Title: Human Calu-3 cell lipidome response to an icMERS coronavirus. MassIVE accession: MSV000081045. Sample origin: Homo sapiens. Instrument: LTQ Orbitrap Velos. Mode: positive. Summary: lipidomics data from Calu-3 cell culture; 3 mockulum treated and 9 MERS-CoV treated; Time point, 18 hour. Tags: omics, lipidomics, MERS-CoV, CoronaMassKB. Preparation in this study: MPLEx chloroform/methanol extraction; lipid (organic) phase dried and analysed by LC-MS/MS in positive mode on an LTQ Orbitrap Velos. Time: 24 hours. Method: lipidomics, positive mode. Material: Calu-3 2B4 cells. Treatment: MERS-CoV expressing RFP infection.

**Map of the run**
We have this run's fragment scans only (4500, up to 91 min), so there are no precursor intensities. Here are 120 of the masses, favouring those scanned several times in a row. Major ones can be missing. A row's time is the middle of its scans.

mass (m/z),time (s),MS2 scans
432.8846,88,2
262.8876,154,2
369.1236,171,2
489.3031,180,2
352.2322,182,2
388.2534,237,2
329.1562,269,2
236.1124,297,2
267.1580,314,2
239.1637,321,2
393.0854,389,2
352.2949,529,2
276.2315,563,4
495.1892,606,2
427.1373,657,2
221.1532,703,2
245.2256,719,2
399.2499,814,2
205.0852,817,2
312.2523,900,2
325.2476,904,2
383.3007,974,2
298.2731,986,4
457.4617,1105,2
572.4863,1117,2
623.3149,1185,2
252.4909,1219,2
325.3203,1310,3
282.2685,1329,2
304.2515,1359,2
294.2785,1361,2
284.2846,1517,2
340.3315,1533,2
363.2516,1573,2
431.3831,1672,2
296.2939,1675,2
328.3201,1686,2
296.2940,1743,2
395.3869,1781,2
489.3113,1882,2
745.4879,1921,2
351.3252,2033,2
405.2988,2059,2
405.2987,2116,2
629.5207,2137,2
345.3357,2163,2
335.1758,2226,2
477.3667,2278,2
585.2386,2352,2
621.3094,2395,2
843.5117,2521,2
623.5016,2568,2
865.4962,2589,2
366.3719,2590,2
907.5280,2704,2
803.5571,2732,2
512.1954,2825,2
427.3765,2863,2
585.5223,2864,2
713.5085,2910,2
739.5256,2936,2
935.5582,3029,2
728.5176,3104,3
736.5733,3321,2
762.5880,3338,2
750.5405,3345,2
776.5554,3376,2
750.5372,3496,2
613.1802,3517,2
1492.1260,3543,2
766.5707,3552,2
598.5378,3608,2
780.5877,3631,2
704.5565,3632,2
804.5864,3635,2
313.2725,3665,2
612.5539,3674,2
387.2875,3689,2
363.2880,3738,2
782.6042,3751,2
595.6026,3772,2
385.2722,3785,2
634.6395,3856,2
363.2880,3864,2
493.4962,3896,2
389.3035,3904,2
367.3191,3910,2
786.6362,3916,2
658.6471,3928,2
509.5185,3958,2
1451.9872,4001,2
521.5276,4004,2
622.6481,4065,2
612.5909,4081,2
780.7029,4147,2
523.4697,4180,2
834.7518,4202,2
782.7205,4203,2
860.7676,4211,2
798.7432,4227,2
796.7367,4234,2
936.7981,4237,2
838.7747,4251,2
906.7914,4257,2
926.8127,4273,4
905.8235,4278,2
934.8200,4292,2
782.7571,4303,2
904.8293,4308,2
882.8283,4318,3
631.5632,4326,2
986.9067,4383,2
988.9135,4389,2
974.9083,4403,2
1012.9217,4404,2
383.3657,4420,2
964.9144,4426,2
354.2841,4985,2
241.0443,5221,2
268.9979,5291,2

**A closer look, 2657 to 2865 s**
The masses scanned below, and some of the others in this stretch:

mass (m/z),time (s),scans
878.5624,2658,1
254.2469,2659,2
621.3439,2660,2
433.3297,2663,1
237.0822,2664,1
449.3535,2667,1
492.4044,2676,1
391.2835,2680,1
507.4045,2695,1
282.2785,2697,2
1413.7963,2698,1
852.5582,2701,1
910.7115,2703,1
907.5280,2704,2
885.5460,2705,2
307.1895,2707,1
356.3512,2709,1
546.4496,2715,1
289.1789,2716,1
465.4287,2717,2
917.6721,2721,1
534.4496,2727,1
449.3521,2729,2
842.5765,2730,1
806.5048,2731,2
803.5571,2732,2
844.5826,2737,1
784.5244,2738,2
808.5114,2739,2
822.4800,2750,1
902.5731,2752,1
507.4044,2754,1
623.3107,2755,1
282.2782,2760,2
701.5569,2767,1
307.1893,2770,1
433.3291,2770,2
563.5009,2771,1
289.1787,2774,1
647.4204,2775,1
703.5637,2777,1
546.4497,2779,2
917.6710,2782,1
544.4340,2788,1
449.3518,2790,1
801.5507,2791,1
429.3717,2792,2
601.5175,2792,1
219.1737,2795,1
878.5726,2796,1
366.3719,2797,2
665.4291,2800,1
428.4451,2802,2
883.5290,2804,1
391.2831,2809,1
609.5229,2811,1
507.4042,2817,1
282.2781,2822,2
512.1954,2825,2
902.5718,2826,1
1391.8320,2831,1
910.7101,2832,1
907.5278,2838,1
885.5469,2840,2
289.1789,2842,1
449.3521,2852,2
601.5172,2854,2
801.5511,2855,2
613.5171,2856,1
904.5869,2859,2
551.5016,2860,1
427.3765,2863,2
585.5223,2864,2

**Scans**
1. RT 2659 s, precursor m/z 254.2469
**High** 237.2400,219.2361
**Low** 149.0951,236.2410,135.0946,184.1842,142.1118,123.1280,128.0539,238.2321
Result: Composition C16H32NO+; not identified further. A better scan would help confirm this. Some main peaks are unassigned, so the spectrum may be mixed.

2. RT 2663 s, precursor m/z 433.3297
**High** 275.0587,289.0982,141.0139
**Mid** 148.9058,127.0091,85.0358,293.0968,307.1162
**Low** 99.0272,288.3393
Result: Ion formula probably C27H45O4+. A better scan would help confirm this. Some main peaks are unassigned, so the spectrum may be mixed.

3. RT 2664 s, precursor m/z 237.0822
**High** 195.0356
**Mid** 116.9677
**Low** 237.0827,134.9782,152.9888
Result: Reads as inorganic or metal-containing ion.

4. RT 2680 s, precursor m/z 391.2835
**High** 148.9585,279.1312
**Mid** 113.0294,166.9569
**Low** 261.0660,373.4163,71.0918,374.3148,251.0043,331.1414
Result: Ion formula probably C24H39O4+. A better scan would help confirm this. Some main peaks are unassigned, so the spectrum may be mixed.

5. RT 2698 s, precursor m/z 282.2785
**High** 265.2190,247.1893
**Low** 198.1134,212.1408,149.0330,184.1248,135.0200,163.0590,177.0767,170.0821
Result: Ion formula probably C18H36NO+. A better scan would help confirm this. Some main peaks are unassigned, so the spectrum may be mixed.

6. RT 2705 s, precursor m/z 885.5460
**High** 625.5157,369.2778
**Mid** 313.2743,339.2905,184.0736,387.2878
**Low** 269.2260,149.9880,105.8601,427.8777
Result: Ion C47H82O13P+, likely [M+H]+ of C47H81O13P; structure open. Likely class: Glycerophospholipids.

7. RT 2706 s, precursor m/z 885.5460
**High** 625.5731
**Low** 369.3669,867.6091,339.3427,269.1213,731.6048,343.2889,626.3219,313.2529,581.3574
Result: Ion C47H82O13P+, likely [M+H]+ of C47H81O13P; structure open. Likely class: Glycerophospholipids. A better scan would help confirm this.

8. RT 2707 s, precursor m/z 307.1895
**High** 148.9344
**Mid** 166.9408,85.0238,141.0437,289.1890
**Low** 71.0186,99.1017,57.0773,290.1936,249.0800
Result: Composition C18H27O4+; not identified further. A better scan would help confirm this. Some main peaks are unassigned, so the spectrum may be mixed.

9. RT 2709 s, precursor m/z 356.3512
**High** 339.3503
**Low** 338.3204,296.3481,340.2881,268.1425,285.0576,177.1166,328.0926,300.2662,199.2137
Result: Composition C22H46NO2+; not identified further.

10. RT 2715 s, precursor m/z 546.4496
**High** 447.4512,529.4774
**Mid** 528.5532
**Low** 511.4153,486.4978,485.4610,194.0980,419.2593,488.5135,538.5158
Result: Ion formula probably C34H60NO4+. A better scan would help confirm this. Some main peaks are unassigned, so the spectrum may be mixed.

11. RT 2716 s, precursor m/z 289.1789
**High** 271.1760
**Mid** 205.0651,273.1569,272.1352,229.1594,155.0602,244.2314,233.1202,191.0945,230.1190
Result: Mass differences fit C2H4O2 to 229.1594. Ion formula probably C18H25O3+. A better scan would help confirm this. Some main peaks are unassigned, so the spectrum may be mixed.

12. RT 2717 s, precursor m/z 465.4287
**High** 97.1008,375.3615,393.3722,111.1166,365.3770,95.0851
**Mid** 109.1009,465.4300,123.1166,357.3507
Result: Ion formula probably C30H57O3+.

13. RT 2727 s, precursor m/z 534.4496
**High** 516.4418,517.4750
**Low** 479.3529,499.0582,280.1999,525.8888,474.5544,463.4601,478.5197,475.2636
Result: Ion formula probably C33H60NO4+.

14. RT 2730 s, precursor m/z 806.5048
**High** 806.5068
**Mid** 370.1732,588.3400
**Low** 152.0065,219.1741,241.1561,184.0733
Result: Tentatively CC(C)Cc1cc(Cn2c(=O)n(Cc3cc(CC(C)C)c(O)c(C(C)(C)C)c3)c(=O)n(Cc3cc(CC(C)C)c(O)c(C(C)(C)C)c3)c2=O)cc(C(C)(C)C)c1O or a related isomer (C48H69N3O6, [M+Na]+). Likely class: Benzene and substituted derivatives.

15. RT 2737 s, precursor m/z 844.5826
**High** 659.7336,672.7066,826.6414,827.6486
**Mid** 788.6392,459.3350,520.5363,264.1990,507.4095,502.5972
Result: Ion formula probably C49H83NO8P+. Some main peaks are unassigned, so the spectrum may be mixed.

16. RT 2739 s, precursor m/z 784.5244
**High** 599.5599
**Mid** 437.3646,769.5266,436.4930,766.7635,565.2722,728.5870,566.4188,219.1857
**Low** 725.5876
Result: Ion formula probably C48H70N3O6+. Another ion of the same compound would help confirm this. Some main peaks are unassigned, so the spectrum may be mixed.

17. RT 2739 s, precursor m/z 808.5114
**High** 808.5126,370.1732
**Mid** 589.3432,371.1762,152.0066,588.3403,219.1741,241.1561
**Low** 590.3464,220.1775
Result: Ion formula probably C48H69N3NaO6+. The selected precursor is its M+2 isotope peak.

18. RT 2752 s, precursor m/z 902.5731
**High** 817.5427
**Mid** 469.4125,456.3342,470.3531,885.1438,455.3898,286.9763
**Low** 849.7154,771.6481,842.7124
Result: Ion formula probably C47H85NO13P+. A better scan would help confirm this.

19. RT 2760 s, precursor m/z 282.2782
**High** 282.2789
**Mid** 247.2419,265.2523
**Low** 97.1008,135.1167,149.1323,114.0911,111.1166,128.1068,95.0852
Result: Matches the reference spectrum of FA 18:1 amide: C18H35NO, ion [M+H]+. Class: fatty acid amide.

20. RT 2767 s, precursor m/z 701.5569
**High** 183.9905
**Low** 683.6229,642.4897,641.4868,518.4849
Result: Ion formula probably C39H78N2O6P+. A better scan would help confirm this.

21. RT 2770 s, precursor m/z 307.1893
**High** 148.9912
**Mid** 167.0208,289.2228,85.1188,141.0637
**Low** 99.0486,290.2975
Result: Ion formula probably C18H27O4+. A better scan would help confirm this. Some main peaks are unassigned, so the spectrum may be mixed.

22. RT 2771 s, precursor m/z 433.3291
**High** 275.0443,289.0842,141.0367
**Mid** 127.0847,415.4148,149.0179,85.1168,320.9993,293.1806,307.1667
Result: Ion formula probably C27H45O4+. This spectrum alone may not be enough to confirm it. Some main peaks are unassigned, so the spectrum may be mixed.

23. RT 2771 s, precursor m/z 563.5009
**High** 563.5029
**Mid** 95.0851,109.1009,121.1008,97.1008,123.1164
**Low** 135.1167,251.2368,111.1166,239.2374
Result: Ion formula probably C36H67O4+.

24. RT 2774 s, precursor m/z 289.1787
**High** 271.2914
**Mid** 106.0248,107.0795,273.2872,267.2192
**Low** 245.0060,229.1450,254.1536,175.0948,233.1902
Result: Ion formula probably C18H25O3+. A better scan would help confirm this. Some main peaks are unassigned, so the spectrum may be mixed.

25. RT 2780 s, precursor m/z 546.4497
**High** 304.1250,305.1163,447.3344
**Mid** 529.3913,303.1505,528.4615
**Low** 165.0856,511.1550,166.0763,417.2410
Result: Ion formula probably C34H60NO4+. A better scan would help confirm this. Some main peaks are unassigned, so the spectrum may be mixed.

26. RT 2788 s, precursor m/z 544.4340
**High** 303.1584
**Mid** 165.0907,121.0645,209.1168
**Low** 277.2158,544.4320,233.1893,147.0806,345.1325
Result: Composition C34H58NO4+; not identified further.

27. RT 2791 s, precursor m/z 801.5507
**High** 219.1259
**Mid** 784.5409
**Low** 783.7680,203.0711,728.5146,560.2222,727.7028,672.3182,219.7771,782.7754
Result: Ion C48H73N4O6+, likely [M+NH4]+ of C48H69N3O6; structure open. Likely class: Benzene and substituted derivatives. Another ion of the same compound would help confirm this.

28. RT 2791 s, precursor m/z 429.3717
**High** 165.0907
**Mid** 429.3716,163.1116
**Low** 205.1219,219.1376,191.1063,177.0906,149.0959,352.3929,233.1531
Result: Composition C29H49O2+; not identified further. Likely class: Prenol lipids.

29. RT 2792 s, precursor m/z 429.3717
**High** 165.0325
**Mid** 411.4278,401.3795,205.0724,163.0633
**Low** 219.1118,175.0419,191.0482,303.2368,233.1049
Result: Composition C29H49O2+; not identified further. A better scan would help confirm this.

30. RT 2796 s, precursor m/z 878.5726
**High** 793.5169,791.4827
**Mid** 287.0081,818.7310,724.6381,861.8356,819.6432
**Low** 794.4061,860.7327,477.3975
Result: Ion formula probably C45H85NO13P+. Another ion of the same compound would help confirm this. Some main peaks are unassigned, so the spectrum may be mixed.

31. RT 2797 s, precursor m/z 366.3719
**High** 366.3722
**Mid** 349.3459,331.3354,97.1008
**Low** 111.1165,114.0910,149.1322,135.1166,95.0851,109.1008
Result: Ion C24H48NO+, likely [M+H]+ of C24H47NO; structure open. Likely class: Fatty Acyls.

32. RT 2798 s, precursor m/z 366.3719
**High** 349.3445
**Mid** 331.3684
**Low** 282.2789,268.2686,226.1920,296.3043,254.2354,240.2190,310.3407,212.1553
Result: Composition C24H48NO+; not identified further.

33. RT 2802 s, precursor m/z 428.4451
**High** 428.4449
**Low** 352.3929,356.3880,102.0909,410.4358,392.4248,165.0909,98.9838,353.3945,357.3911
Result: Composition C27H58NO2+; not identified further.

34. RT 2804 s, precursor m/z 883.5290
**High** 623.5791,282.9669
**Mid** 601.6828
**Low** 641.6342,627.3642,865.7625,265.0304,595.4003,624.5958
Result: Composition C45H81NaO13P+; not identified further. A better scan would help confirm this.

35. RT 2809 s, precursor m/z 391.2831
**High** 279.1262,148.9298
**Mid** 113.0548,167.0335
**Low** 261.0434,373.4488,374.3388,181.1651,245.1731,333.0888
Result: Ion formula probably C24H39O4+. A better scan would help confirm this. Some main peaks are unassigned, so the spectrum may be mixed.

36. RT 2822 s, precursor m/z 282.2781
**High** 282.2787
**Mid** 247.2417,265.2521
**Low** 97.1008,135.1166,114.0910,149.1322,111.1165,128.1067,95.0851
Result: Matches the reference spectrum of FA 18:1 amide: C18H35NO, ion [M+H]+. (fatty acid amide)

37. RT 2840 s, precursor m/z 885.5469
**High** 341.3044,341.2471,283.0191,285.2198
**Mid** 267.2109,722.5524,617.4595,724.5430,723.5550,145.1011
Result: Lipid PI 38:5 (C47H81O13P, [M+H]+); chains and positions are not fixed.

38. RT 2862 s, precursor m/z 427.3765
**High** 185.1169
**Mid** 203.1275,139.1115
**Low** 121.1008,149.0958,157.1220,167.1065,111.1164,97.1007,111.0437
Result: Ion C26H51O4+, likely [M+H]+ of C26H50O4; structure open. Likely class: Fatty Acyls.
Ranked candidates for C26H50O4 [M+H]+:
0.22 bis (2ethylhexyl) sebacate, CCCCC(CC)COC(=O)CCCCCCCCC(=O)OCC(CC)CCCC
0.09 Dioctyl sebacate, CCCCCCCCOC(=O)CCCCCCCCC(=O)OCCCCCCCC
0.69 none of these

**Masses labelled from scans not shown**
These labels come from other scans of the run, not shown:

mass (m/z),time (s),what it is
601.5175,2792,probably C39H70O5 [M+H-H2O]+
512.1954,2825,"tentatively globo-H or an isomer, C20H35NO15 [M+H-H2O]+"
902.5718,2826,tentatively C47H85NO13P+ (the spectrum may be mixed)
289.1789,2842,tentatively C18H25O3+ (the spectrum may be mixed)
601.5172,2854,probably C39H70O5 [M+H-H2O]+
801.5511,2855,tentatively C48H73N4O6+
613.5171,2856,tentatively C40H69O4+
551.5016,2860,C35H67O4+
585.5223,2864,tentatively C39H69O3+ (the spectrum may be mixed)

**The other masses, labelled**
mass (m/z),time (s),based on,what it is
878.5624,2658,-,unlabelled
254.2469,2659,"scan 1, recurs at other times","probably C16H32NO+ (the spectrum may be mixed) (perhaps background, or a peak's tail)"
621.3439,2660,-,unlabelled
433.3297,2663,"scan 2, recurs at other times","tentatively C27H45O4+ (the spectrum may be mixed) (perhaps background, or a peak's tail)"
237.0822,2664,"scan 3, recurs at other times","probably an inorganic or metal-containing ion (perhaps background, or a peak's tail)"
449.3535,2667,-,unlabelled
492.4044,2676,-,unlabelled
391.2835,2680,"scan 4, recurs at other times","tentatively C24H39O4+ (the spectrum may be mixed) (perhaps background, or a peak's tail)"
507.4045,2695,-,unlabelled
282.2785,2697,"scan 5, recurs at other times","tentatively C18H36NO+ (the spectrum may be mixed) (perhaps background, or a peak's tail)"
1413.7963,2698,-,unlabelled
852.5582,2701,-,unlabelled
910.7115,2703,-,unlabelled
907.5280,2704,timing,probably [M+Na]+ of the molecule that gives 885.5460 (C47H81O13P)
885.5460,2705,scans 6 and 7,probably C47H81O13P [M+H]+
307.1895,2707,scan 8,probably C18H27O4+ (the spectrum may be mixed)
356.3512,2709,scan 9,C22H46NO2+
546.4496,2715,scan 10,tentatively C34H60NO4+ (the spectrum may be mixed)
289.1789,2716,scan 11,tentatively C18H25O3+ (the spectrum may be mixed)
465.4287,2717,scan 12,tentatively C30H57O3+
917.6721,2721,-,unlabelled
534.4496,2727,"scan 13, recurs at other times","tentatively C33H60NO4+ (perhaps background, or a peak's tail)"
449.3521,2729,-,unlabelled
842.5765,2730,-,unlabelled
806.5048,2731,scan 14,"tentatively CC(C)Cc1cc(Cn2c(=O)n(Cc3cc(CC(C)C)c(O)c(C(C)(C)C)c3)c(=O)n(Cc3cc(CC(C)C)c(O)c(C(C)(C)C)c3)c2=O)cc(C(C)(C)C)c1O or an isomer, C48H69N3O6 [M+Na]+, usually a lab contaminant"
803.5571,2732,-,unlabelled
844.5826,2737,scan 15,tentatively C49H83NO8P+ (the spectrum may be mixed)
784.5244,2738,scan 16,tentatively C48H70N3O6+ (the spectrum may be mixed)
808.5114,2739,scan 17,perhaps an isotope peak of C48H69N3NaO6+
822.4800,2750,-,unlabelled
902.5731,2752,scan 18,tentatively C47H85NO13P+
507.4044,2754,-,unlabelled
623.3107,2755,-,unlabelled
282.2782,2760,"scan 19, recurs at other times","putatively FA 18:1 amide, C18H35NO [M+H]+, usually a lab contaminant (perhaps background, or a peak's tail)"
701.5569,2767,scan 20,tentatively C39H78N2O6P+
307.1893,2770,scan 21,tentatively C18H27O4+ (the spectrum may be mixed)
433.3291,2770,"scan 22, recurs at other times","tentatively C27H45O4+ (the spectrum may be mixed) (perhaps background, or a peak's tail)"
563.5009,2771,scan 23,tentatively C36H67O4+
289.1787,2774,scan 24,tentatively C18H25O3+ (the spectrum may be mixed)
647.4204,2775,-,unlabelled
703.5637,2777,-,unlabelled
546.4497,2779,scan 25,tentatively C34H60NO4+ (the spectrum may be mixed)
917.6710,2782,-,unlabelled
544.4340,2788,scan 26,C34H58NO4+
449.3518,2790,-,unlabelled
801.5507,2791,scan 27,probably C48H69N3O6 [M+NH4]+
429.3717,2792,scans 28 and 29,C29H49O2+
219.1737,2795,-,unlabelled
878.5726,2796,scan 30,tentatively C45H85NO13P+ (the spectrum may be mixed)
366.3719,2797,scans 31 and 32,probably C24H47NO [M+H]+
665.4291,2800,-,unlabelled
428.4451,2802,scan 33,C27H58NO2+
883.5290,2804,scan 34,probably C45H81NaO13P+
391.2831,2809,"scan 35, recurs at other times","tentatively C24H39O4+ (the spectrum may be mixed) (perhaps background, or a peak's tail)"
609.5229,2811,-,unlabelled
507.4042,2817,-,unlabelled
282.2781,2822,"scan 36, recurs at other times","putatively FA 18:1 amide, C18H35NO [M+H]+, usually a lab contaminant (perhaps background, or a peak's tail)"
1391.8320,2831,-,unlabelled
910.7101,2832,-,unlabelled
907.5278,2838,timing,probably [M+Na]+ of the molecule that gives 885.5469 (PI 38:5)
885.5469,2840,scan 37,"PI 38:5, C47H81O13P [M+H]+"
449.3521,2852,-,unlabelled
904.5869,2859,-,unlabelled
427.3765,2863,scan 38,probably C26H50O4 [M+H]+

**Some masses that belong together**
- At 2705 s, 2 masses probably come from one molecule, C47H81O13P: 885.5460 [M+H]+ and 907.5280 [M+Na]+.
- At 2840 s, 2 masses probably come from one molecule, PI 38:5 (C47H81O13P): 885.5469 [M+H]+ and 907.5278 [M+Na]+.